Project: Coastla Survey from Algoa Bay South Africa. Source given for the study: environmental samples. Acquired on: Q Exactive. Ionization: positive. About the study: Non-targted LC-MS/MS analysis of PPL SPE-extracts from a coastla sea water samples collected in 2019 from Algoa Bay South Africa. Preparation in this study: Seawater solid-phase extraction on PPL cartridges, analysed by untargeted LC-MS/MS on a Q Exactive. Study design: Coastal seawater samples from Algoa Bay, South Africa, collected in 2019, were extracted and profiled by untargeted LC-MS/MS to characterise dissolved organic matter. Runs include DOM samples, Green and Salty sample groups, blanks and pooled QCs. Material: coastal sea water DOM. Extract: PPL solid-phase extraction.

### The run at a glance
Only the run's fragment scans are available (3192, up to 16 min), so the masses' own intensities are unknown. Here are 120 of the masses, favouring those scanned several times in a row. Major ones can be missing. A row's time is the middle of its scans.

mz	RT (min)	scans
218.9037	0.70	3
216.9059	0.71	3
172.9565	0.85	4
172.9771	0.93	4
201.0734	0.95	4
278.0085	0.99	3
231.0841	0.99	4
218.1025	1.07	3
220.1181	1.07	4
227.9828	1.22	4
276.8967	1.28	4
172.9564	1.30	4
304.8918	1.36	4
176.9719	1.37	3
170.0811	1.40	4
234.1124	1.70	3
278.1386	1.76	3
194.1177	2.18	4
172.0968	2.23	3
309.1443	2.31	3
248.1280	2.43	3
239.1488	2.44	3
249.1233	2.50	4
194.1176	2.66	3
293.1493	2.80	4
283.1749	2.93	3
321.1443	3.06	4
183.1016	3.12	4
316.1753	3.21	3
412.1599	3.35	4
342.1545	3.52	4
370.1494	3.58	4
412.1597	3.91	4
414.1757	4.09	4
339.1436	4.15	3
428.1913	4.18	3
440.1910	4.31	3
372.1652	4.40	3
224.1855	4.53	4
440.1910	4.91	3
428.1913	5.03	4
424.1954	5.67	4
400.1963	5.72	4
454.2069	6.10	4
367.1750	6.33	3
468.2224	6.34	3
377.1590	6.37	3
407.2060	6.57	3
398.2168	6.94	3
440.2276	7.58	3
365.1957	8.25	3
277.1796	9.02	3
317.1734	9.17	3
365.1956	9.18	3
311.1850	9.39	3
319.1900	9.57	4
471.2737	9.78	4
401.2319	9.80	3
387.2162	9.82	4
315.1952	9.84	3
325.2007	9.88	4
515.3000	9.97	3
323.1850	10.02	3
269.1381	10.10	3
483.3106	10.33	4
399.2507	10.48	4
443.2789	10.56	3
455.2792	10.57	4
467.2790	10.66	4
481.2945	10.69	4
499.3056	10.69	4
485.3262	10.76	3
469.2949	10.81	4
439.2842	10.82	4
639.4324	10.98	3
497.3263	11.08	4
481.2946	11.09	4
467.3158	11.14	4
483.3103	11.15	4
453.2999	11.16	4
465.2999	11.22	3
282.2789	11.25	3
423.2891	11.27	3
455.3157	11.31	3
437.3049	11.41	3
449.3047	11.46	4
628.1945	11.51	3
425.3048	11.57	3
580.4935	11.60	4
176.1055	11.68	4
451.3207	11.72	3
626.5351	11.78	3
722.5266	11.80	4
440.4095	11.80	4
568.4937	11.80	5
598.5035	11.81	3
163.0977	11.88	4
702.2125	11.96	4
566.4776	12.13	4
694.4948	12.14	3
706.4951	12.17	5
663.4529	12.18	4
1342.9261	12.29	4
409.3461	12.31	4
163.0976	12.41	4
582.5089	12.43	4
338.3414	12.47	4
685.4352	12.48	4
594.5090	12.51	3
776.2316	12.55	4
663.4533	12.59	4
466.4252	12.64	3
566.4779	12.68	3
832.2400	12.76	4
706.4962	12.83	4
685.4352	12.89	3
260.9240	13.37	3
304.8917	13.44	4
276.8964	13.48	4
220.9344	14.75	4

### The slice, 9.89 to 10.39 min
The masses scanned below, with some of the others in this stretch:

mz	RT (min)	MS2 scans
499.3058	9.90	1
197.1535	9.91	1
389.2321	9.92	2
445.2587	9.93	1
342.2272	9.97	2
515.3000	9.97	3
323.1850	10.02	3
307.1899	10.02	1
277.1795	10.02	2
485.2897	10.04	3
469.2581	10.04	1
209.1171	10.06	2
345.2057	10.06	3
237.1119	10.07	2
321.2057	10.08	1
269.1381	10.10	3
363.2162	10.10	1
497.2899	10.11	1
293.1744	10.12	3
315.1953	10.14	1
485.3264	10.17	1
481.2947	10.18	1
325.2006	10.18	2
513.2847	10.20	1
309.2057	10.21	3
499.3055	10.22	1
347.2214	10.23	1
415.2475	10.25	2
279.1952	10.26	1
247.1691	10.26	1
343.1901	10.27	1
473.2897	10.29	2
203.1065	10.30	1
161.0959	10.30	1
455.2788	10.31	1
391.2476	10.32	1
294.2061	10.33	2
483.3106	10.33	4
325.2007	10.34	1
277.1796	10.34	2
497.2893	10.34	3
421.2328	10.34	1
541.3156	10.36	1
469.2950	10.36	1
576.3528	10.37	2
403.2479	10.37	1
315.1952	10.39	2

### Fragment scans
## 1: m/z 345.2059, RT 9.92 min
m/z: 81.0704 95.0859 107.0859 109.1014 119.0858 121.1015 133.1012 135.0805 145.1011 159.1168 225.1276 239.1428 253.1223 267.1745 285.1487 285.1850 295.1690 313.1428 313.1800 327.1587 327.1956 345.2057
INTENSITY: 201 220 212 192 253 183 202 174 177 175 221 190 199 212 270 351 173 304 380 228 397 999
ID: The ion is C21H29O4+.
Peak formulas, by exact mass:
81.0704 = C6H9+
95.0859 = C7H11+
107.0859 = C8H11+
109.1014 = C8H13+
119.0858 = C9H11+
225.1276 = C16H17O+ loss of C5H12O3
239.1428 = C17H19O+ loss of C4H10O3
267.1745 = C19H23O+ loss of C2H6O3
285.1487 = C18H21O3+ loss of C3H8O
285.1850 = C19H25O2+ loss of C2H4O2
295.1690 = C20H23O2+
313.1800 = C20H25O3+ loss of CH4O
327.1956 = C21H27O3+ loss of H2O
345.2057 = C21H29O4+ (precursor)

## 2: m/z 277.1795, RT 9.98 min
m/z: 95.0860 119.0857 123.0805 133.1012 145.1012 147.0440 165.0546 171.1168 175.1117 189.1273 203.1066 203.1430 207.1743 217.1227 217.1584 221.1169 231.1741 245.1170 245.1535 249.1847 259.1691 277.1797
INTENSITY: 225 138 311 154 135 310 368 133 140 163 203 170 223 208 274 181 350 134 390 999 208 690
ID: The ion is C17H25O3+.
Peak formulas, by exact mass:
95.0860 = C7H11+ loss of C10H14O3
119.0857 = C9H11+ loss of C8H14O3
147.0440 = C9H7O2+ loss of C8H18O
165.0546 = C9H9O3+ loss of C8H16
171.1168 = C13H15+ loss of C4H10O3
189.1273 = C13H17O+ loss of C4H8O2
203.1066 = C13H15O2+ loss of C4H10O
203.1430 = C14H19O+ loss of C3H6O2
207.1743 = C14H23O+ loss of C3H2O2
217.1227 = C14H17O2+ loss of C3H8O
217.1584 = C15H21O+ loss of C2H4O2
221.1169 = C13H17O3+ loss of C4H8
231.1741 = C16H23O+ loss of CH2O2
245.1535 = C16H21O2+ loss of CH4O
249.1847 = C16H25O2+ loss of CO
259.1691 = C17H23O2+ loss of H2O
277.1797 = C17H25O3+ (precursor)

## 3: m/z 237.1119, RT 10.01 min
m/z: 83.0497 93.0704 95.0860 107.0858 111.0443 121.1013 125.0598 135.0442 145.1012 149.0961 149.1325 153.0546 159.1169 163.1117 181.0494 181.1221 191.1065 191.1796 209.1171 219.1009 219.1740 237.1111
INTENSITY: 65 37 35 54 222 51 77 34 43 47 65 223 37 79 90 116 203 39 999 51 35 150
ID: The ion is C13H17O4+.
Peak formulas, by exact mass:
83.0497 = C5H7O+ loss of C8H10O3
107.0858 = C8H11+ loss of C5H6O4
111.0443 = C6H7O2+ loss of C7H10O2
125.0598 = C7H9O2+ loss of C6H8O2
149.1325 = C11H17+ loss of C2O4
153.0546 = C8H9O3+ loss of C5H8O
163.1117 = C11H15O+ loss of C2H2O3
181.0494 = C9H9O4+ loss of C4H8
181.1221 = C11H17O2+ loss of C2O2
191.1065 = C12H15O2+ loss of CH2O2
209.1171 = C12H17O3+ loss of CO
219.1009 = C13H15O3+ loss of H2O
237.1111 = C13H17O4+ (precursor)

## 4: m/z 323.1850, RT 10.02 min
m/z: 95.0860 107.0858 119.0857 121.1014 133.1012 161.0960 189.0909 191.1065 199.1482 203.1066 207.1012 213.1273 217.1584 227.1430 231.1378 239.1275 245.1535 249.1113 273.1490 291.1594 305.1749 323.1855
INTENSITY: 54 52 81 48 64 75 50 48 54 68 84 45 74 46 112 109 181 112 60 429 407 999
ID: Ion C18H27O5+, likely [M+H]+ of C18H26O5; structure open.
Peak formulas, by exact mass:
95.0860 = C7H11+
107.0858 = C8H11+
119.0857 = C9H11+
189.0909 = C12H13O2+ loss of C6H14O3
191.1065 = C12H15O2+ loss of C6H12O3
199.1482 = C15H19+ loss of C3H8O5
203.1066 = C13H15O2+ loss of C5H12O3
207.1012 = C12H15O3+ loss of C6H12O2
213.1273 = C15H17O+
217.1584 = C15H21O+ loss of C3H6O4
227.1430 = C16H19O+
231.1378 = C15H19O2+ loss of C3H8O3
239.1275 = C13H19O4+ loss of C5H8O
245.1535 = C16H21O2+ loss of C2H6O3
249.1113 = C14H17O4+ loss of C4H10O
273.1490 = C17H21O3+
291.1594 = C17H23O4+ loss of CH4O
305.1749 = C18H25O4+ loss of H2O
323.1855 = C18H27O5+ (precursor)

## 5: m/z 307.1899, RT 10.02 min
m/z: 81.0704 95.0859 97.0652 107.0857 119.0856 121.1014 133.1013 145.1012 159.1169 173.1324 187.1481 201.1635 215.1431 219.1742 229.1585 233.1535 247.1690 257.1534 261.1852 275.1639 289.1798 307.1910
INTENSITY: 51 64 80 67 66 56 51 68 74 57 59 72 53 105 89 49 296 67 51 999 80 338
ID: The ion is C18H27O4+.
Peak formulas, by exact mass:
81.0704 = C6H9+
95.0859 = C7H11+
97.0652 = C6H9O+
107.0857 = C8H11+
119.0856 = C9H11+ loss of C9H16O4
173.1324 = C13H17+ loss of C5H10O4
187.1481 = C14H19+ loss of C4H8O4
201.1635 = C15H21+ loss of C3H6O4
215.1431 = C15H19O+ loss of C3H8O3
219.1742 = C15H23O+ loss of C3H4O3
229.1585 = C16H21O+ loss of C2H6O3
233.1535 = C15H21O2+ loss of C3H6O2
247.1690 = C16H23O2+ loss of C2H4O2
257.1534 = C17H21O2+
261.1852 = C17H25O2+ loss of CH2O2
275.1639 = C17H23O3+ loss of CH4O
289.1798 = C18H25O3+ loss of H2O
307.1910 = C18H27O4+ (precursor)
Candidates for C18H26O4 [M+H]+, with the chance of each:
COC(=O)CCC1(C)C(C)CCC23COC(=O)C2=CCCC31, p=0.15
not listed, p=0.85

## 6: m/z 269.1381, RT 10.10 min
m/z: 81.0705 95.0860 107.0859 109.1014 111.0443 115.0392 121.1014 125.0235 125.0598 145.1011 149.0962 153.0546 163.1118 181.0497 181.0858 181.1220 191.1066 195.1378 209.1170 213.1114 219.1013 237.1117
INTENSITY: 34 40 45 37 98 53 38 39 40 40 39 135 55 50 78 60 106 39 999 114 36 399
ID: The ion is C14H21O5+.
Peak formulas, by exact mass:
95.0860 = C7H11+ loss of C7H10O5
107.0859 = C8H11+ loss of C6H10O5
111.0443 = C6H7O2+ loss of C8H14O3
115.0392 = C5H7O3+ loss of C9H14O2
153.0546 = C8H9O3+ loss of C6H12O2
163.1118 = C11H15O+ loss of C3H6O4
181.0497 = C9H9O4+ loss of C5H12O
181.0858 = C10H13O3+ loss of C4H8O2
181.1220 = C11H17O2+ loss of C3H4O3
191.1066 = C12H15O2+ loss of C2H6O3
209.1170 = C12H17O3+ loss of C2H4O2
213.1114 = C11H17O4+ loss of C3H4O
237.1117 = C13H17O4+ loss of CH4O

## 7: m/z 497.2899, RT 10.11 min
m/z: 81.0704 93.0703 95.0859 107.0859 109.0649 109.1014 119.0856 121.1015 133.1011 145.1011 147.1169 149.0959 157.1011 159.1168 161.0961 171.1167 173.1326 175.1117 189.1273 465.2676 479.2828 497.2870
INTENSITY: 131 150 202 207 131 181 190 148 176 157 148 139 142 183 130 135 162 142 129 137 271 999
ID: The ion is C30H41O6+.
Peak formulas, by exact mass:
81.0704 = C6H9+
93.0703 = C7H9+
95.0859 = C7H11+
107.0859 = C8H11+
109.0649 = C7H9O+
109.1014 = C8H13+
119.0856 = C9H11+
147.1169 = C11H15+
171.1167 = C13H15+
173.1326 = C13H17+
189.1273 = C13H17O+
497.2870 = C30H41O6+ (precursor)

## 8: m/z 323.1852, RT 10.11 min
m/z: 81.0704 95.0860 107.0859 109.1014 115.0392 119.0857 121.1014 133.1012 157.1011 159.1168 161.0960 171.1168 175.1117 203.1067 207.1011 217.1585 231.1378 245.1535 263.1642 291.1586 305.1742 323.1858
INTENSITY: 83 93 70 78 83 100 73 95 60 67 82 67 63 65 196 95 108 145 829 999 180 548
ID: Ion C18H27O5+, likely [M+H]+ of C18H26O5; structure open.
Peak formulas, by exact mass:
81.0704 = C6H9+
95.0860 = C7H11+
107.0859 = C8H11+
109.1014 = C8H13+
115.0392 = C5H7O3+
119.0857 = C9H11+
171.1168 = C13H15+ loss of C5H12O5
203.1067 = C13H15O2+ loss of C5H12O3
207.1011 = C12H15O3+ loss of C6H12O2
217.1585 = C15H21O+ loss of C3H6O4
231.1378 = C15H19O2+ loss of C3H8O3
245.1535 = C16H21O2+ loss of C2H6O3
263.1642 = C16H23O3+ loss of C2H4O2
291.1586 = C17H23O4+ loss of CH4O
305.1742 = C18H25O4+ loss of H2O
323.1858 = C18H27O5+ (precursor)

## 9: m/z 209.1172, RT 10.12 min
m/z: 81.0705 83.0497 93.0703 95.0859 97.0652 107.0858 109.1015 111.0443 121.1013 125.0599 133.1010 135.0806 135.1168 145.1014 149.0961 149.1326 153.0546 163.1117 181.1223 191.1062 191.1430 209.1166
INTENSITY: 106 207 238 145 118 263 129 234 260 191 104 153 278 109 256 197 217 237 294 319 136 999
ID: The ion is C12H17O3+.
Peak formulas, by exact mass:
81.0705 = C6H9+ loss of C6H8O3
83.0497 = C5H7O+ loss of C7H10O2
93.0703 = C7H9+ loss of C5H8O3
95.0859 = C7H11+ loss of C5H6O3
97.0652 = C6H9O+ loss of C6H8O2
107.0858 = C8H11+ loss of C4H6O3
109.1015 = C8H13+ loss of C4H4O3
111.0443 = C6H7O2+ loss of C6H10O
125.0599 = C7H9O2+ loss of C5H8O
135.1168 = C10H15+ loss of C2H2O3
153.0546 = C8H9O3+ loss of C4H8
163.1117 = C11H15O+ loss of CH2O2
181.1223 = C11H17O2+ loss of CO
191.1062 = C12H15O2+ loss of H2O
209.1166 = C12H17O3+ (precursor)

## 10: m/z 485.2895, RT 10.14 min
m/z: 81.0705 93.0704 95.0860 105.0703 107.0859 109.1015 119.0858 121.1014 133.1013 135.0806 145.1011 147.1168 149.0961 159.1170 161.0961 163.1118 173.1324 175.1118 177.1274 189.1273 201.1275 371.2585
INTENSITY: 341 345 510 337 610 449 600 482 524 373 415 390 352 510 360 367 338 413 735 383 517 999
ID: The ion is C29H41O6+.
Peak formulas, by exact mass:
81.0705 = C6H9+
93.0704 = C7H9+
95.0860 = C7H11+
105.0703 = C8H9+
107.0859 = C8H11+
109.1015 = C8H13+
119.0858 = C9H11+
147.1168 = C11H15+
163.1118 = C11H15O+
173.1324 = C13H17+
177.1274 = C12H17O+
189.1273 = C13H17O+
201.1275 = C14H17O+
371.2585 = C24H35O3+ loss of C5H6O3

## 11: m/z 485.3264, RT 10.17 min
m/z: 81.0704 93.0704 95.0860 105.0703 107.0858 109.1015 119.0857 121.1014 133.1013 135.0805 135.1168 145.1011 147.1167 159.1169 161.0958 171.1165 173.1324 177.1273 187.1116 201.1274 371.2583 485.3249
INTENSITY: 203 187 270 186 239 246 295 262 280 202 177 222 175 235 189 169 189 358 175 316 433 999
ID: The ion is C30H45O5+.
Peak formulas, by exact mass:
81.0704 = C6H9+
93.0704 = C7H9+
95.0860 = C7H11+
105.0703 = C8H9+
107.0858 = C8H11+
109.1015 = C8H13+
119.0857 = C9H11+
135.1168 = C10H15+
147.1167 = C11H15+
171.1165 = C13H15+
173.1324 = C13H17+
177.1273 = C12H17O+
201.1274 = C14H17O+
371.2583 = C24H35O3+ loss of C6H10O2
485.3249 = C30H45O5+ (precursor)

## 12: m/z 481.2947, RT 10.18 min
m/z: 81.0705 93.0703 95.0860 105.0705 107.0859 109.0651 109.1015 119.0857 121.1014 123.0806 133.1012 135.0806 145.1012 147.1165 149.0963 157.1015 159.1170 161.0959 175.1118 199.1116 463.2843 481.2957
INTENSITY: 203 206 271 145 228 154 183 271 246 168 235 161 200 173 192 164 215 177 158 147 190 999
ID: Ion formula probably C30H41O5+.
Peak formulas, by exact mass:
81.0705 = C6H9+
93.0703 = C7H9+
95.0860 = C7H11+
105.0705 = C8H9+
107.0859 = C8H11+
109.0651 = C7H9O+
109.1015 = C8H13+
119.0857 = C9H11+
147.1165 = C11H15+
199.1116 = C14H15O+
463.2843 = C30H39O4+ loss of H2O
481.2957 = C30H41O5+ (precursor)

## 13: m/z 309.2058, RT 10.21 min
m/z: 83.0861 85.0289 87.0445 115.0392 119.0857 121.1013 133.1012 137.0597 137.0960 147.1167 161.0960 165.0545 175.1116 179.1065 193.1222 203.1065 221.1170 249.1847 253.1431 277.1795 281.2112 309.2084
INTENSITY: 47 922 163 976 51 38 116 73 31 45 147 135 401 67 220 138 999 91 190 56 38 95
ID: Ion C18H29O4+, likely [M+H]+ of C18H28O4; structure open.
Peak formulas, by exact mass:
83.0861 = C6H11+
85.0289 = C4H5O2+
87.0445 = C4H7O2+
115.0392 = C5H7O3+ loss of C13H22O
119.0857 = C9H11+ loss of C9H18O4
137.0597 = C8H9O2+ loss of C10H20O2
147.1167 = C11H15+ loss of C7H14O4
165.0545 = C9H9O3+ loss of C9H20O
179.1065 = C11H15O2+ loss of C7H14O2
193.1222 = C12H17O2+ loss of C6H12O2
221.1170 = C13H17O3+ loss of C5H12O
249.1847 = C16H25O2+ loss of C2H4O2
253.1431 = C14H21O4+ loss of C4H8
277.1795 = C17H25O3+ loss of CH4O
309.2084 = C18H29O4+ (precursor)

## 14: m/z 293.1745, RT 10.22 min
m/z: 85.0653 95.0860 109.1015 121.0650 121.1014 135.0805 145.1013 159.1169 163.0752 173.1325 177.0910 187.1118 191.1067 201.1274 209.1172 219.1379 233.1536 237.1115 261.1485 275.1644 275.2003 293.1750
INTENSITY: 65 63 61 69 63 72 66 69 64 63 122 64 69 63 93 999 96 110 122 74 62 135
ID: The ion is C17H25O4+.
Peak formulas, by exact mass:
85.0653 = C5H9O+
95.0860 = C7H11+ loss of C10H14O4
109.1015 = C8H13+ loss of C9H12O4
121.0650 = C8H9O+ loss of C9H16O3
163.0752 = C10H11O2+ loss of C7H14O2
173.1325 = C13H17+ loss of C4H8O4
177.0910 = C11H13O2+ loss of C6H12O2
191.1067 = C12H15O2+ loss of C5H10O2
201.1274 = C14H17O+ loss of C3H8O3
209.1172 = C12H17O3+ loss of C5H8O
219.1379 = C14H19O2+ loss of C3H6O2
233.1536 = C15H21O2+ loss of C2H4O2
237.1115 = C13H17O4+ loss of C4H8
261.1485 = C16H21O3+ loss of CH4O
275.1644 = C17H23O3+ loss of H2O
293.1750 = C17H25O4+ (precursor)

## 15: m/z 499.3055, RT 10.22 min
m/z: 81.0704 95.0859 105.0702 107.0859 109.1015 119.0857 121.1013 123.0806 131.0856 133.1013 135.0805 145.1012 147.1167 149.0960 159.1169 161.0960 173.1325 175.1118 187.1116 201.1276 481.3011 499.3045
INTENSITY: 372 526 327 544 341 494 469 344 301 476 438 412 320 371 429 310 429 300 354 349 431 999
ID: The ion is C30H43O6+.
Peak formulas, by exact mass:
81.0704 = C6H9+
95.0859 = C7H11+
105.0702 = C8H9+
107.0859 = C8H11+
109.1015 = C8H13+
119.0857 = C9H11+
131.0856 = C10H11+
147.1167 = C11H15+
173.1325 = C13H17+
201.1276 = C14H17O+
499.3045 = C30H43O6+ (precursor)

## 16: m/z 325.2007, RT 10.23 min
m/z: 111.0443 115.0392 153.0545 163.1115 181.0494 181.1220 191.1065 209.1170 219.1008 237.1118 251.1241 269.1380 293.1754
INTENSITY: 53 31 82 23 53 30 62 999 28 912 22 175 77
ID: Ion C18H29O5+, likely [M+H]+ of C18H28O5; structure open.
Peak formulas, by exact mass:
111.0443 = C6H7O2+
153.0545 = C8H9O3+ loss of C10H20O2
181.0494 = C9H9O4+ loss of C9H20O
191.1065 = C12H15O2+ loss of C6H14O3
209.1170 = C12H17O3+ loss of C6H12O2
237.1118 = C13H17O4+ loss of C5H12O
269.1380 = C14H21O5+ loss of C4H8
293.1754 = C17H25O4+ loss of CH4O

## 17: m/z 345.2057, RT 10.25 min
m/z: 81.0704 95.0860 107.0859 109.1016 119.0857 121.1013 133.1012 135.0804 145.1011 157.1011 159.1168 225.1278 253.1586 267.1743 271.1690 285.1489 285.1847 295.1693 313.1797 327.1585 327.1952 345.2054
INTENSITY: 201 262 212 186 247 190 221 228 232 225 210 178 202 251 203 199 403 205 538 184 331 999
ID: The ion is C21H29O4+.
Peak formulas, by exact mass:
81.0704 = C6H9+
95.0860 = C7H11+
107.0859 = C8H11+
109.1016 = C8H13+
119.0857 = C9H11+
225.1278 = C16H17O+ loss of C5H12O3
253.1586 = C18H21O+ loss of C3H8O3
267.1743 = C19H23O+ loss of C2H6O3
271.1690 = C18H23O2+ loss of C3H6O2
285.1489 = C18H21O3+ loss of C3H8O
285.1847 = C19H25O2+ loss of C2H4O2
295.1693 = C20H23O2+
313.1797 = C20H25O3+ loss of CH4O
327.1952 = C21H27O3+ loss of H2O
345.2054 = C21H29O4+ (precursor)

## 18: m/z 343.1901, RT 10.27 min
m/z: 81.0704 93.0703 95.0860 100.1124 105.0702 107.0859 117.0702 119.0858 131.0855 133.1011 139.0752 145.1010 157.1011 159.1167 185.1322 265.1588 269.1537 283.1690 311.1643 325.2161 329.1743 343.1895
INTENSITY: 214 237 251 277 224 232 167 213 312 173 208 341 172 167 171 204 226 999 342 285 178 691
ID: The ion is C21H27O4+.
Peak formulas, by exact mass:
81.0704 = C6H9+
93.0703 = C7H9+
95.0860 = C7H11+
105.0702 = C8H9+
107.0859 = C8H11+
117.0702 = C9H9+
119.0858 = C9H11+
131.0855 = C10H11+
139.0752 = C8H11O2+
185.1322 = C14H17+ loss of C7H10O4
265.1588 = C19H21O+ loss of C2H6O3
269.1537 = C18H21O2+ loss of C3H6O2
283.1690 = C19H23O2+ loss of C2H4O2
311.1643 = C20H23O3+ loss of CH4O
329.1743 = C20H25O4+ loss of CH2
343.1895 = C21H27O4+ (precursor)

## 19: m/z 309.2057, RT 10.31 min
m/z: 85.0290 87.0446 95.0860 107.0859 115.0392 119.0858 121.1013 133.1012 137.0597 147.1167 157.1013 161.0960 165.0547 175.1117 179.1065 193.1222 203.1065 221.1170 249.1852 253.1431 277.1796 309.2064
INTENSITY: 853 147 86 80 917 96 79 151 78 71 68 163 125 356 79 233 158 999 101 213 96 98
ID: Ion C18H29O4+, likely [M+H]+ of C18H28O4; structure open.
Peak formulas, by exact mass:
85.0290 = C4H5O2+
87.0446 = C4H7O2+
95.0860 = C7H11+
107.0859 = C8H11+
115.0392 = C5H7O3+ loss of C13H22O
119.0858 = C9H11+ loss of C9H18O4
137.0597 = C8H9O2+ loss of C10H20O2
147.1167 = C11H15+ loss of C7H14O4
165.0547 = C9H9O3+ loss of C9H20O
179.1065 = C11H15O2+ loss of C7H14O2
193.1222 = C12H17O2+ loss of C6H12O2
221.1170 = C13H17O3+ loss of C5H12O
249.1852 = C16H25O2+ loss of C2H4O2
253.1431 = C14H21O4+ loss of C4H8
277.1796 = C17H25O3+ loss of CH4O
309.2064 = C18H29O4+ (precursor)

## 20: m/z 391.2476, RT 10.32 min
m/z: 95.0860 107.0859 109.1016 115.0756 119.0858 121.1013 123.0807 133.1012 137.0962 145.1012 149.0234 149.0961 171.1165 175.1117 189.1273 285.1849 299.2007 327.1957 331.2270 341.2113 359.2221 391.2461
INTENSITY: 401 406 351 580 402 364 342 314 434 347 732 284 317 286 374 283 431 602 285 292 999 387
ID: The ion is C23H35O5+.
Peak formulas, by exact mass:
95.0860 = C7H11+
107.0859 = C8H11+
109.1016 = C8H13+
115.0756 = C6H11O2+
119.0858 = C9H11+
137.0962 = C9H13O+
149.0234 = C8H5O3+
171.1165 = C13H15+
189.1273 = C13H17O+
285.1849 = C19H25O2+ loss of C4H10O3
299.2007 = C20H27O2+ loss of C3H8O3
327.1957 = C21H27O3+
331.2270 = C21H31O3+ loss of C2H4O2
341.2113 = C22H29O3+
359.2221 = C22H31O4+ loss of CH4O
391.2461 = C23H35O5+ (precursor)

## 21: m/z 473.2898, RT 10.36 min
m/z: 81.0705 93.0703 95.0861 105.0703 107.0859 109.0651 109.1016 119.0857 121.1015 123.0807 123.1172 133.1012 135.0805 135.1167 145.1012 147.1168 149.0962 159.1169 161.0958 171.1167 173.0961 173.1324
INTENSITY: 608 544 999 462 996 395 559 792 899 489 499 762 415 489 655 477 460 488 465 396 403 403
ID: Ion formula probably C28H41O6+. Another ion of the same compound would help confirm this.
Peak formulas, by exact mass:
81.0705 = C6H9+
93.0703 = C7H9+
95.0861 = C7H11+
105.0703 = C8H9+
107.0859 = C8H11+
109.0651 = C7H9O+
109.1016 = C8H13+
119.0857 = C9H11+
123.1172 = C9H15+
135.1167 = C10H15+
147.1168 = C11H15+
171.1167 = C13H15+
173.1324 = C13H17+

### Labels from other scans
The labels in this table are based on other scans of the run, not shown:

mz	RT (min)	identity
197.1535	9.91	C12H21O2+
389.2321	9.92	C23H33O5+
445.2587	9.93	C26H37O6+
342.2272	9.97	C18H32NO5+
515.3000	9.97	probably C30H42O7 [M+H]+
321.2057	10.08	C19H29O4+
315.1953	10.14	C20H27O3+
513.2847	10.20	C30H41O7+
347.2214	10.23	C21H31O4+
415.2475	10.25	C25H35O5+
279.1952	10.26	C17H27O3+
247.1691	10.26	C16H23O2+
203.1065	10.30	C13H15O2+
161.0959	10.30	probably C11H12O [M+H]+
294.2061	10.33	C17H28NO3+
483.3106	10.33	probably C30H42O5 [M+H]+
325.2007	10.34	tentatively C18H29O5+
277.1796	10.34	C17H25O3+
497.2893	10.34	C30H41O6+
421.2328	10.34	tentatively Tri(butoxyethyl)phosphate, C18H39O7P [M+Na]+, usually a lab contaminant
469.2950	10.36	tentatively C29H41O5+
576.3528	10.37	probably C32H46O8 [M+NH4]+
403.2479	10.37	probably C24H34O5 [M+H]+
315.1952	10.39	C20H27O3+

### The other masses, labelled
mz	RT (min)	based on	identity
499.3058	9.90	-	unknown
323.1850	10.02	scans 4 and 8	probably C18H26O5 [M+H]+
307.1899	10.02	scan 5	C18H27O4+
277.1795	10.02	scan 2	C17H25O3+
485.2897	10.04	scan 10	C29H41O6+
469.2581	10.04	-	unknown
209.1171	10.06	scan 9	C12H17O3+
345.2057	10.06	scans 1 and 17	C21H29O4+
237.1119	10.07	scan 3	C13H17O4+
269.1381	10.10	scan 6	C14H21O5+
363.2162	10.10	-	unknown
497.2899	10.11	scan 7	C30H41O6+
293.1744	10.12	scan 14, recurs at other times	C17H25O4+ (perhaps background, or a peak's tail)
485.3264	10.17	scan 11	C30H45O5+
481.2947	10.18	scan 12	tentatively C30H41O5+
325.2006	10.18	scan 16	probably C18H28O5 [M+H]+
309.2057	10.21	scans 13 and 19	probably C18H28O4 [M+H]+
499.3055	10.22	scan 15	C30H43O6+
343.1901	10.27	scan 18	C21H27O4+
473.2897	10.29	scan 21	tentatively C28H41O6+
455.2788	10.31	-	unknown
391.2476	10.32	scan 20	C23H35O5+
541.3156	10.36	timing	probably [M+H-H2O]+ of the molecule that gives 576.3528 (C32H46O8)

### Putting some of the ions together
- At 10.37 min, 2 masses probably come from one molecule, C32H46O8: 576.3528 [M+NH4]+ and 541.3156 [M+H-H2O]+.